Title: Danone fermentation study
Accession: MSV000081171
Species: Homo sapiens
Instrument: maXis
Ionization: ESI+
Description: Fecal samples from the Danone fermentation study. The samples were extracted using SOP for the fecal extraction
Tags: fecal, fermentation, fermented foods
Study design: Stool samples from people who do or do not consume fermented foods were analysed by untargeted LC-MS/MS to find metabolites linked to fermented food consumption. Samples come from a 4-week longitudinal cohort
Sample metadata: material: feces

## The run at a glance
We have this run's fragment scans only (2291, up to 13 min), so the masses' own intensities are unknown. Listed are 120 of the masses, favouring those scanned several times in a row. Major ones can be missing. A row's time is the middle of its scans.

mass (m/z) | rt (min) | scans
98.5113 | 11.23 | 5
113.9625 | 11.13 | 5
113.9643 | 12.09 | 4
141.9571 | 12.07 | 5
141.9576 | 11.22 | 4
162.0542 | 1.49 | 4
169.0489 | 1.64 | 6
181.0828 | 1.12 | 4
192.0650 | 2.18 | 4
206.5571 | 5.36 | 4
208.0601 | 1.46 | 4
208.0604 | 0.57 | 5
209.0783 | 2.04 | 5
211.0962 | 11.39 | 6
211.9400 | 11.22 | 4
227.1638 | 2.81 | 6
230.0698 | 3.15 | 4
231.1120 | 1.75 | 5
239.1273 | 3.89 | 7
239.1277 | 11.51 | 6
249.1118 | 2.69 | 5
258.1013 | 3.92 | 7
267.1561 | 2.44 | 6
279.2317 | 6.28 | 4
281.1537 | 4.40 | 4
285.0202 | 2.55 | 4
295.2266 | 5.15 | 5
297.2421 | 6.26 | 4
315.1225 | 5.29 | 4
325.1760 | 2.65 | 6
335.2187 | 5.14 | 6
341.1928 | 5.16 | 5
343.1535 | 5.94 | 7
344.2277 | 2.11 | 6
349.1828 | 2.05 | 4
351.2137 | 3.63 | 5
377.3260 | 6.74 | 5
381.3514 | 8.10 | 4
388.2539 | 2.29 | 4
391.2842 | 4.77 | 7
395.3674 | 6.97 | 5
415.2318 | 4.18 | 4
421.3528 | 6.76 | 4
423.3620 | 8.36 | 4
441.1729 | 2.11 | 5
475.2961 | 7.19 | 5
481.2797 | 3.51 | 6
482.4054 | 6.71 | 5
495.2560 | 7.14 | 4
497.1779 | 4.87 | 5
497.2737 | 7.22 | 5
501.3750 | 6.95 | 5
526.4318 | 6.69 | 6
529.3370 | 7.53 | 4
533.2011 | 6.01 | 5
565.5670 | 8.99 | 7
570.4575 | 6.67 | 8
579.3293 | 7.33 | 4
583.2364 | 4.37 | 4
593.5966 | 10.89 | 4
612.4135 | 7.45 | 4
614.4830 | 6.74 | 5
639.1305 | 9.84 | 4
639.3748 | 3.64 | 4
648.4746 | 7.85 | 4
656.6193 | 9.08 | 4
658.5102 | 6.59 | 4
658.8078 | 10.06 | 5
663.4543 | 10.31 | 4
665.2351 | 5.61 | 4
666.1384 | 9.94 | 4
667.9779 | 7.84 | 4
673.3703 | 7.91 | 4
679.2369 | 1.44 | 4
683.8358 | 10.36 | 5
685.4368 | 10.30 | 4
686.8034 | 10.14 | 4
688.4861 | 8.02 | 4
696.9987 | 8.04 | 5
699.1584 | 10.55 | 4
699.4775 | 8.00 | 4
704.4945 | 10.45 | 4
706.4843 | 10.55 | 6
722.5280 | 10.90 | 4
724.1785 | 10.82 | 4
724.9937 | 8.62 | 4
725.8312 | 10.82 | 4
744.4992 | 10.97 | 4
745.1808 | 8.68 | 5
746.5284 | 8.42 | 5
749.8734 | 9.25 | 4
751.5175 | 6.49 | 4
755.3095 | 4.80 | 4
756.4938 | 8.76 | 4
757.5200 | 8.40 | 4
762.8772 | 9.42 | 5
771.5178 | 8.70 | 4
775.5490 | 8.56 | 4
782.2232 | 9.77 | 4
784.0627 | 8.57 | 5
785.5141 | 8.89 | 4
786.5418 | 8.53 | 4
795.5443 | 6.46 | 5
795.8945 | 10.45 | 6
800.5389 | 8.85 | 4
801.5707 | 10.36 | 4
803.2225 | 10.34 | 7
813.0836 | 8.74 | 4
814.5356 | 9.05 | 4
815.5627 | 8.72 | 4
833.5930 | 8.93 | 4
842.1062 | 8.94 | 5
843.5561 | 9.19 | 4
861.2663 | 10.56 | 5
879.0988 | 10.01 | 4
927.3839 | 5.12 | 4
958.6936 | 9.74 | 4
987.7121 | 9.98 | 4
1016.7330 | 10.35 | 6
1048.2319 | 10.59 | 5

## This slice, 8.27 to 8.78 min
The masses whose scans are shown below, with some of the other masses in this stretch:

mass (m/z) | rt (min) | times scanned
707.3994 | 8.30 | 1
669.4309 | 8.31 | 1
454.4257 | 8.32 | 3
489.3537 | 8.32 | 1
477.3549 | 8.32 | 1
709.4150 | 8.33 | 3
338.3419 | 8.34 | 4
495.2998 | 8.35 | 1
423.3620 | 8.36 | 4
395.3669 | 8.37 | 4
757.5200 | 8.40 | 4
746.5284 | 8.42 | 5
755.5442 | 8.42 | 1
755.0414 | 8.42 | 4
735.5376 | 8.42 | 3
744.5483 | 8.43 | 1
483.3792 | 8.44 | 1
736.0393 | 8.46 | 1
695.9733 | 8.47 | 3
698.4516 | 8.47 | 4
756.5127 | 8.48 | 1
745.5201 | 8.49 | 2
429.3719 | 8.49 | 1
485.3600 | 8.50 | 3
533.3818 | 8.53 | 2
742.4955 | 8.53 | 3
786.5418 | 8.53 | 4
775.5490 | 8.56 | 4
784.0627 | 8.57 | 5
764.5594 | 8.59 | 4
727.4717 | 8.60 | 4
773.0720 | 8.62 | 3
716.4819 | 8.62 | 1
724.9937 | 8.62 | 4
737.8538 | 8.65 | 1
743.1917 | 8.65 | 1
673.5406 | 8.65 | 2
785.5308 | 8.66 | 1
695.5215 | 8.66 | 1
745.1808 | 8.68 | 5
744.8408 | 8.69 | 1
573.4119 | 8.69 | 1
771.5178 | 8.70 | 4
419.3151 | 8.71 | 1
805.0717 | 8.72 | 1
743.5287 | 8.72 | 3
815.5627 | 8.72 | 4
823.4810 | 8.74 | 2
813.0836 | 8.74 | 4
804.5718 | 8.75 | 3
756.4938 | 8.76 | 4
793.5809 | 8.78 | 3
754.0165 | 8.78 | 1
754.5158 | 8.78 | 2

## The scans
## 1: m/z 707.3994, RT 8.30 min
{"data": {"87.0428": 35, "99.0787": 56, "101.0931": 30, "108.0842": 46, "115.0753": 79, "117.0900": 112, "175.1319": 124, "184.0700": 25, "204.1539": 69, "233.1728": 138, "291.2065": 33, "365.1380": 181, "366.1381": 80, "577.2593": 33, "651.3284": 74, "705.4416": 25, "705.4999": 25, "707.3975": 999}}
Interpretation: Fragments with one fitting formula: 115.0753 C6H11O2+. No formula scored well. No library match.

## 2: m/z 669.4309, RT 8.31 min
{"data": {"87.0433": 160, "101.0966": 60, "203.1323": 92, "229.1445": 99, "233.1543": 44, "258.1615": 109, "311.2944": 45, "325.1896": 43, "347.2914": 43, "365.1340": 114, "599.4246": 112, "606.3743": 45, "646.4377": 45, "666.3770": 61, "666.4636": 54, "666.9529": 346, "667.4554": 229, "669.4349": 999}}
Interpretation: Fragments with one fitting formula: 101.0966 C6H13O+, 87.0433 C4H7O2+. No formula scored well. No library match.

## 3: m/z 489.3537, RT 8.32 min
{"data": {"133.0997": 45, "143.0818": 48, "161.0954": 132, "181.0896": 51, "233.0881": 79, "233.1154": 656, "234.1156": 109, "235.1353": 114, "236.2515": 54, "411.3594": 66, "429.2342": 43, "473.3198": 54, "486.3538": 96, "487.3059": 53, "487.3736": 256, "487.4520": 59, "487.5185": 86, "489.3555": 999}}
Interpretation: Ion C28H50NaO5+, likely [M+Na]+ of C28H50O5; structure open. A better scan would help confirm this. Estimated probability 0.78.
Assigned peaks: 489.3555 C28H50NaO5+ (precursor); 411.3594 C27H48NaO+ loss of CH2O4; 233.1154 C12H18NaO3+; 161.0954 C11H13O+

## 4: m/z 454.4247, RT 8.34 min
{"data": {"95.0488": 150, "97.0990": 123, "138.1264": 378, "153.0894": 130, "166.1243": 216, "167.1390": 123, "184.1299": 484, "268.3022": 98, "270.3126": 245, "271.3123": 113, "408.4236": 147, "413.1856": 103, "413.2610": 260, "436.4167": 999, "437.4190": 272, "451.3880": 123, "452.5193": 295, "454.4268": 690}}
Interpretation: Tentative composition C28H56NO3+.

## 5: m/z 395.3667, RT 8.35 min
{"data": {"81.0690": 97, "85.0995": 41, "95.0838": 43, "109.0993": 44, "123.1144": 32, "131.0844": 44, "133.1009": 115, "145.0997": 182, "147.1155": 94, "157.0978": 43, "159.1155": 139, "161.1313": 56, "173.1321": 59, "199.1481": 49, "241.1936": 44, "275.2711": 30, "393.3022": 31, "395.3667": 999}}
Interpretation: The ion is C29H47+. A better scan would help confirm this.

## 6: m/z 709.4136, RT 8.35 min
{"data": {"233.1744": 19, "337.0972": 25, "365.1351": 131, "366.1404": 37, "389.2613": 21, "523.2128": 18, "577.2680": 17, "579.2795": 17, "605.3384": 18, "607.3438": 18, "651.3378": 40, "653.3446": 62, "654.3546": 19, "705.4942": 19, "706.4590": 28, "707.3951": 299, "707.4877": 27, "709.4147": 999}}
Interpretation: Tentative formulas, best first: C31H66O15P+, score 0.15. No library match.

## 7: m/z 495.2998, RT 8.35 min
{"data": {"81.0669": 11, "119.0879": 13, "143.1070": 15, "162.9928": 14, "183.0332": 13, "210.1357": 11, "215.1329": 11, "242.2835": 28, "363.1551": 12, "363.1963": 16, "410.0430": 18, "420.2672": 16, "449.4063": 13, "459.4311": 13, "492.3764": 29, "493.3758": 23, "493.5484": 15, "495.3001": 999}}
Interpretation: The ion is C29H45NaO3P+. This ion alone may not settle the call.

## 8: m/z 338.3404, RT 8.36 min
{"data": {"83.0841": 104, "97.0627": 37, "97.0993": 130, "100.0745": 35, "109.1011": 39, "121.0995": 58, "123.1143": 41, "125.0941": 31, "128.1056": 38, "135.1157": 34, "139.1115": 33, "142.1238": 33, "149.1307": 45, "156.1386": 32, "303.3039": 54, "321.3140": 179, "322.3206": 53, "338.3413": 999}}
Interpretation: The ion is C22H44NO+. A better scan would help confirm this.

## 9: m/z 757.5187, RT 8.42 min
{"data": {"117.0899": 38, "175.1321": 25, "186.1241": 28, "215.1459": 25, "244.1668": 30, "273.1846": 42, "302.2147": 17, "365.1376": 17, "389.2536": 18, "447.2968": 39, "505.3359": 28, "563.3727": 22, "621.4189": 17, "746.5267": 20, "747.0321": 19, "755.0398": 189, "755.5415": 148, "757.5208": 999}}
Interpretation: Tentative composition C41H75NO9P+. The selected precursor is its M+1 isotope peak.

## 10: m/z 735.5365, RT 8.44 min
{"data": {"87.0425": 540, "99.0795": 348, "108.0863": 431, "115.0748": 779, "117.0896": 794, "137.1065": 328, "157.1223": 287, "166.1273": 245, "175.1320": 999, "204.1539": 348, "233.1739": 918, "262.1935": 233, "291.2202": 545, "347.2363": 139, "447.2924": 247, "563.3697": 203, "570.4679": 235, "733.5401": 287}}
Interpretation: Fragments with one fitting formula: 157.1223 C9H17O2+, 137.1065 C8H13N2+. No formula scored well. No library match.

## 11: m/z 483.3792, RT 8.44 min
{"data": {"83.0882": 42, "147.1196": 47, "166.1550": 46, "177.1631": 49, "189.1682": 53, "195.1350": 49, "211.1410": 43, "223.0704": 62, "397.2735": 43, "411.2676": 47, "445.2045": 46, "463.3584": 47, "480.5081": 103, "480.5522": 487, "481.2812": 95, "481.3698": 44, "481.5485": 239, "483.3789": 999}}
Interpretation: Tentative composition C30H52NaO3+. This ion alone may not settle the call.

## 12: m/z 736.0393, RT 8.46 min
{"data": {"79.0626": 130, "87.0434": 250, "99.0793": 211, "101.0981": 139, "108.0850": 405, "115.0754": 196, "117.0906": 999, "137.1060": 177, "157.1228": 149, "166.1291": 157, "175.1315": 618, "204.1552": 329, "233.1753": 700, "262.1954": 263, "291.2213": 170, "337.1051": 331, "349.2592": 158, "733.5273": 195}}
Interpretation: Fragments with one fitting formula: 157.1228 C9H17O2+, 115.0754 C6H11O2+, 87.0434 C4H7O2+. No formula scored well. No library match.

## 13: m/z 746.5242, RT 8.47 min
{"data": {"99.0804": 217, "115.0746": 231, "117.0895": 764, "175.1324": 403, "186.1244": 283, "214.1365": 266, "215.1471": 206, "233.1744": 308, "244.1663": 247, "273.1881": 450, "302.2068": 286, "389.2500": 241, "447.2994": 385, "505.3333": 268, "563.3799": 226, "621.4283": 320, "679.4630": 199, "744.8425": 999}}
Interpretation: No formula scored well. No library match.

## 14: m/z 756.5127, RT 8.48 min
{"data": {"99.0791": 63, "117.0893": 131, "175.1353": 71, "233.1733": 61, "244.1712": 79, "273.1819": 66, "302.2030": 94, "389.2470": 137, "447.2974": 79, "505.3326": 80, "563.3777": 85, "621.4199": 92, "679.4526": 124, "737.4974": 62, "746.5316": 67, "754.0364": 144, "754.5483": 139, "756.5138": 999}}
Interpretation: Tentative composition C41H75NO9P+. A better scan would help confirm this.

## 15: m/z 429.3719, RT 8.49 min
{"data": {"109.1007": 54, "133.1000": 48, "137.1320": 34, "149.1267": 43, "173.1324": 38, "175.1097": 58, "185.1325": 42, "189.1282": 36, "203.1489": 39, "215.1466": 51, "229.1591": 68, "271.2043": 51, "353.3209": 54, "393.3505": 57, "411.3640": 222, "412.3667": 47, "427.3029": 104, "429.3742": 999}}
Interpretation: Tentative composition C29H49O2+.

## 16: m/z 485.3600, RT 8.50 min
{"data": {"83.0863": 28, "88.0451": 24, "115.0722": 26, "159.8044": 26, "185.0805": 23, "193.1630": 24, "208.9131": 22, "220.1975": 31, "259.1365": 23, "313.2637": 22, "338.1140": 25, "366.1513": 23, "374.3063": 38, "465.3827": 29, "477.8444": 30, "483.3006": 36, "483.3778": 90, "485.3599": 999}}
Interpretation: Tentative composition C29H50NaO4+. This ion alone may not settle the call.

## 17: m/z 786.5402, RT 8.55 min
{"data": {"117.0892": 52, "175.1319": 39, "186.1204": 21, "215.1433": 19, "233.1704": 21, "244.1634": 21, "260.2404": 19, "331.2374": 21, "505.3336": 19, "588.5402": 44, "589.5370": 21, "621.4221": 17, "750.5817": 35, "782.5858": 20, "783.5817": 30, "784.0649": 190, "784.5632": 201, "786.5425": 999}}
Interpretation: Tentative composition C46H77NO7P+. A better scan would help confirm this.

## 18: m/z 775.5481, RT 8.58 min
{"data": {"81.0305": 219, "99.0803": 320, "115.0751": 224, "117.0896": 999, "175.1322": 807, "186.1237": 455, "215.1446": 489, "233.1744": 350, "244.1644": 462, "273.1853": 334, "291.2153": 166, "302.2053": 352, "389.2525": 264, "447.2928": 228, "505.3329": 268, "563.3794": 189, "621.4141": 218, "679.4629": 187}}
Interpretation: No formula scored well. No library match.

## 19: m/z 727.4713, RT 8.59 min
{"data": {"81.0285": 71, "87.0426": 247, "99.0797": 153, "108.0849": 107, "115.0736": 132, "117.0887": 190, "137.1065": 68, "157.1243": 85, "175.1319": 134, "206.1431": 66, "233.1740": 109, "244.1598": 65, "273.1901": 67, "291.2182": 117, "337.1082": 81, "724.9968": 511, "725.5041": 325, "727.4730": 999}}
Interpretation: Fragments with one fitting formula: 137.1065 C8H13N2+. No formula scored well. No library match.

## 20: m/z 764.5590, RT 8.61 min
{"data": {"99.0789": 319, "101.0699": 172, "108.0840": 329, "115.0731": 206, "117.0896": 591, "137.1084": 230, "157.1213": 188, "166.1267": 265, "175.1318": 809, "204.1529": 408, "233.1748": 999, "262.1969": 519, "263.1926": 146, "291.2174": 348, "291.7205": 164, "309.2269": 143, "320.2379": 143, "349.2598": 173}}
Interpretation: Tentative composition C44H79NO7P+. A better scan would help confirm this.

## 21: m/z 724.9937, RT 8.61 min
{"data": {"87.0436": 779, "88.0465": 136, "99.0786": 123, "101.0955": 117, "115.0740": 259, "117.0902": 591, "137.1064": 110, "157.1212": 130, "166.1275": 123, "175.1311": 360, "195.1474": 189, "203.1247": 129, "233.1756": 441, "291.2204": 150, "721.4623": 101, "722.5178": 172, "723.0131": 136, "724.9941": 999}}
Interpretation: Fragments with one fitting formula: 137.1064 C8H13N2+, 87.0436 C4H7O2+. No formula scored well. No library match.

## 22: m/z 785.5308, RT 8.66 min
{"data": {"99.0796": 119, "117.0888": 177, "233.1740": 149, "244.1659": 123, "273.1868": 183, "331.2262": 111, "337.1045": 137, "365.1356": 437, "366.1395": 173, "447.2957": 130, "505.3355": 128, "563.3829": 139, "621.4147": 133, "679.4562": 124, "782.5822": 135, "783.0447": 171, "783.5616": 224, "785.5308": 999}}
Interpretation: No formula scored well. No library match.

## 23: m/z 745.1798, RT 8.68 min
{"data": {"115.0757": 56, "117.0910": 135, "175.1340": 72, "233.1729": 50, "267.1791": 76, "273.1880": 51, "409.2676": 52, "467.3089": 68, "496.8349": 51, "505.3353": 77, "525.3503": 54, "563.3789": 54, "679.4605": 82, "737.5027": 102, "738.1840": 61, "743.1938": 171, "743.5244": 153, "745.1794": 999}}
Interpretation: Fragments with one fitting formula: 117.0910 C6H13O2+, 115.0757 C6H11O2+. No formula scored well. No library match.

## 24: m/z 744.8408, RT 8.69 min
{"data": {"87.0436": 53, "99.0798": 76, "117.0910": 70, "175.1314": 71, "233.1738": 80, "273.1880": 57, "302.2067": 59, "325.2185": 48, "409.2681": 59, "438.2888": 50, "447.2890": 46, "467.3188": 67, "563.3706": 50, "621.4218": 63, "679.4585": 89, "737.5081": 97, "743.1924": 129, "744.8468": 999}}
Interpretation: Fragments with one fitting formula: 117.0910 C6H13O2+, 87.0436 C4H7O2+. No formula scored well. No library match.

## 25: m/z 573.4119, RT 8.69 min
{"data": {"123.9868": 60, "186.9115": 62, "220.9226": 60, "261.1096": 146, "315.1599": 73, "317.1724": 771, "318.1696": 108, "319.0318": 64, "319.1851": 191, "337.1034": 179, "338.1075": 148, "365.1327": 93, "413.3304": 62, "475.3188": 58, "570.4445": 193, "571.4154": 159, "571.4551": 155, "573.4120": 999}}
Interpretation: Tentative composition C35H57O6+. A better scan would help confirm this.

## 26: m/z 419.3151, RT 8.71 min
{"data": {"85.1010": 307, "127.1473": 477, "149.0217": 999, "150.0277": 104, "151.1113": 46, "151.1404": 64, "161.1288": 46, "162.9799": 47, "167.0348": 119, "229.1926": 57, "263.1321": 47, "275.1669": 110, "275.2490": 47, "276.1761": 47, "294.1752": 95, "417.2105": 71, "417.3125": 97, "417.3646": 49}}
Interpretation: The ion is C26H43O4+. A better scan would help confirm this. Some main peaks are unassigned, so the spectrum may be mixed.

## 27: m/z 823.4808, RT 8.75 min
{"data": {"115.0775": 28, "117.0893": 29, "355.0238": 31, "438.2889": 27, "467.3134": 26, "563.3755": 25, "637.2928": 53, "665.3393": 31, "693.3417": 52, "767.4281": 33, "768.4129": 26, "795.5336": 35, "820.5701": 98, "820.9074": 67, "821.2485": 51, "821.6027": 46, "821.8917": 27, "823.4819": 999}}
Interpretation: Tentative composition C42H72NaO14+. A better scan would help confirm this.

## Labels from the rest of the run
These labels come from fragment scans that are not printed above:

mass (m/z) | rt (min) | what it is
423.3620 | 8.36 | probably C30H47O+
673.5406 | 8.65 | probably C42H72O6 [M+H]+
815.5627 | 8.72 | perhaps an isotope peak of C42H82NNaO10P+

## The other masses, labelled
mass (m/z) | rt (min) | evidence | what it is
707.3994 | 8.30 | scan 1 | no label
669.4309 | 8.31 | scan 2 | no label
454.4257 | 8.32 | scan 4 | tentatively C28H56NO3+
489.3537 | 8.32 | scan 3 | probably C28H50O5 [M+Na]+
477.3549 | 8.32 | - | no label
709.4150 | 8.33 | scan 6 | no label
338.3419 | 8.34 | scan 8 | probably C22H44NO+
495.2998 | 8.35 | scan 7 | probably C29H45NaO3P+
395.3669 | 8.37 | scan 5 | probably C29H47+
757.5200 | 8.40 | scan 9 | perhaps an isotope peak of C41H75NO9P+
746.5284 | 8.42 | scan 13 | no label
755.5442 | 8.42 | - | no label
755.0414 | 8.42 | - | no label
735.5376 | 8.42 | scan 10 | no label
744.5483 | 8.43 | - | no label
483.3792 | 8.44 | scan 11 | tentatively C30H52NaO3+
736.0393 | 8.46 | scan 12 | no label
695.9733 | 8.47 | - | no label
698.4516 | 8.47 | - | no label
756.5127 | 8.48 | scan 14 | tentatively C41H75NO9P+
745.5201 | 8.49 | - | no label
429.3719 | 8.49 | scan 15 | tentatively C29H49O2+
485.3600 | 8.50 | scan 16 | tentatively C29H50NaO4+
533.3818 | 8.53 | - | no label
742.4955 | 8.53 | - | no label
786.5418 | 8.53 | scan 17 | tentatively C46H77NO7P+
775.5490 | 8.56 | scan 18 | no label
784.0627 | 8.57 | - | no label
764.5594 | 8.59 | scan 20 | tentatively C44H79NO7P+
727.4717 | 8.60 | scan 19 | no label
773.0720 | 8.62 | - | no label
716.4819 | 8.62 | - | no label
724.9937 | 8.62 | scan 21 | no label
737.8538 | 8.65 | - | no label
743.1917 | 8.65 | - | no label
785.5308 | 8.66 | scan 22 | no label
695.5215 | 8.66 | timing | probably [M+Na]+ of the molecule that gives 673.5406 (C42H72O6)
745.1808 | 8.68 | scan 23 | no label
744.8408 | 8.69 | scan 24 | no label
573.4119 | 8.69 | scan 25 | tentatively C35H57O6+
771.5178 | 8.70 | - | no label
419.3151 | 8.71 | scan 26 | probably C26H43O4+ (the spectrum may be mixed)
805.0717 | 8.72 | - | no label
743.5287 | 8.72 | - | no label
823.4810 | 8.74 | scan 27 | tentatively C42H72NaO14+
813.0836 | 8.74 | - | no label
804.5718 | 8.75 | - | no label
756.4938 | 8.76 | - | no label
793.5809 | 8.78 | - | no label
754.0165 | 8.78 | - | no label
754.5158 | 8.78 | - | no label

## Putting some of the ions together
- At 8.65 min, 2 masses probably come from one molecule, C42H72O6: 673.5406 [M+H]+ and 695.5215 [M+Na]+.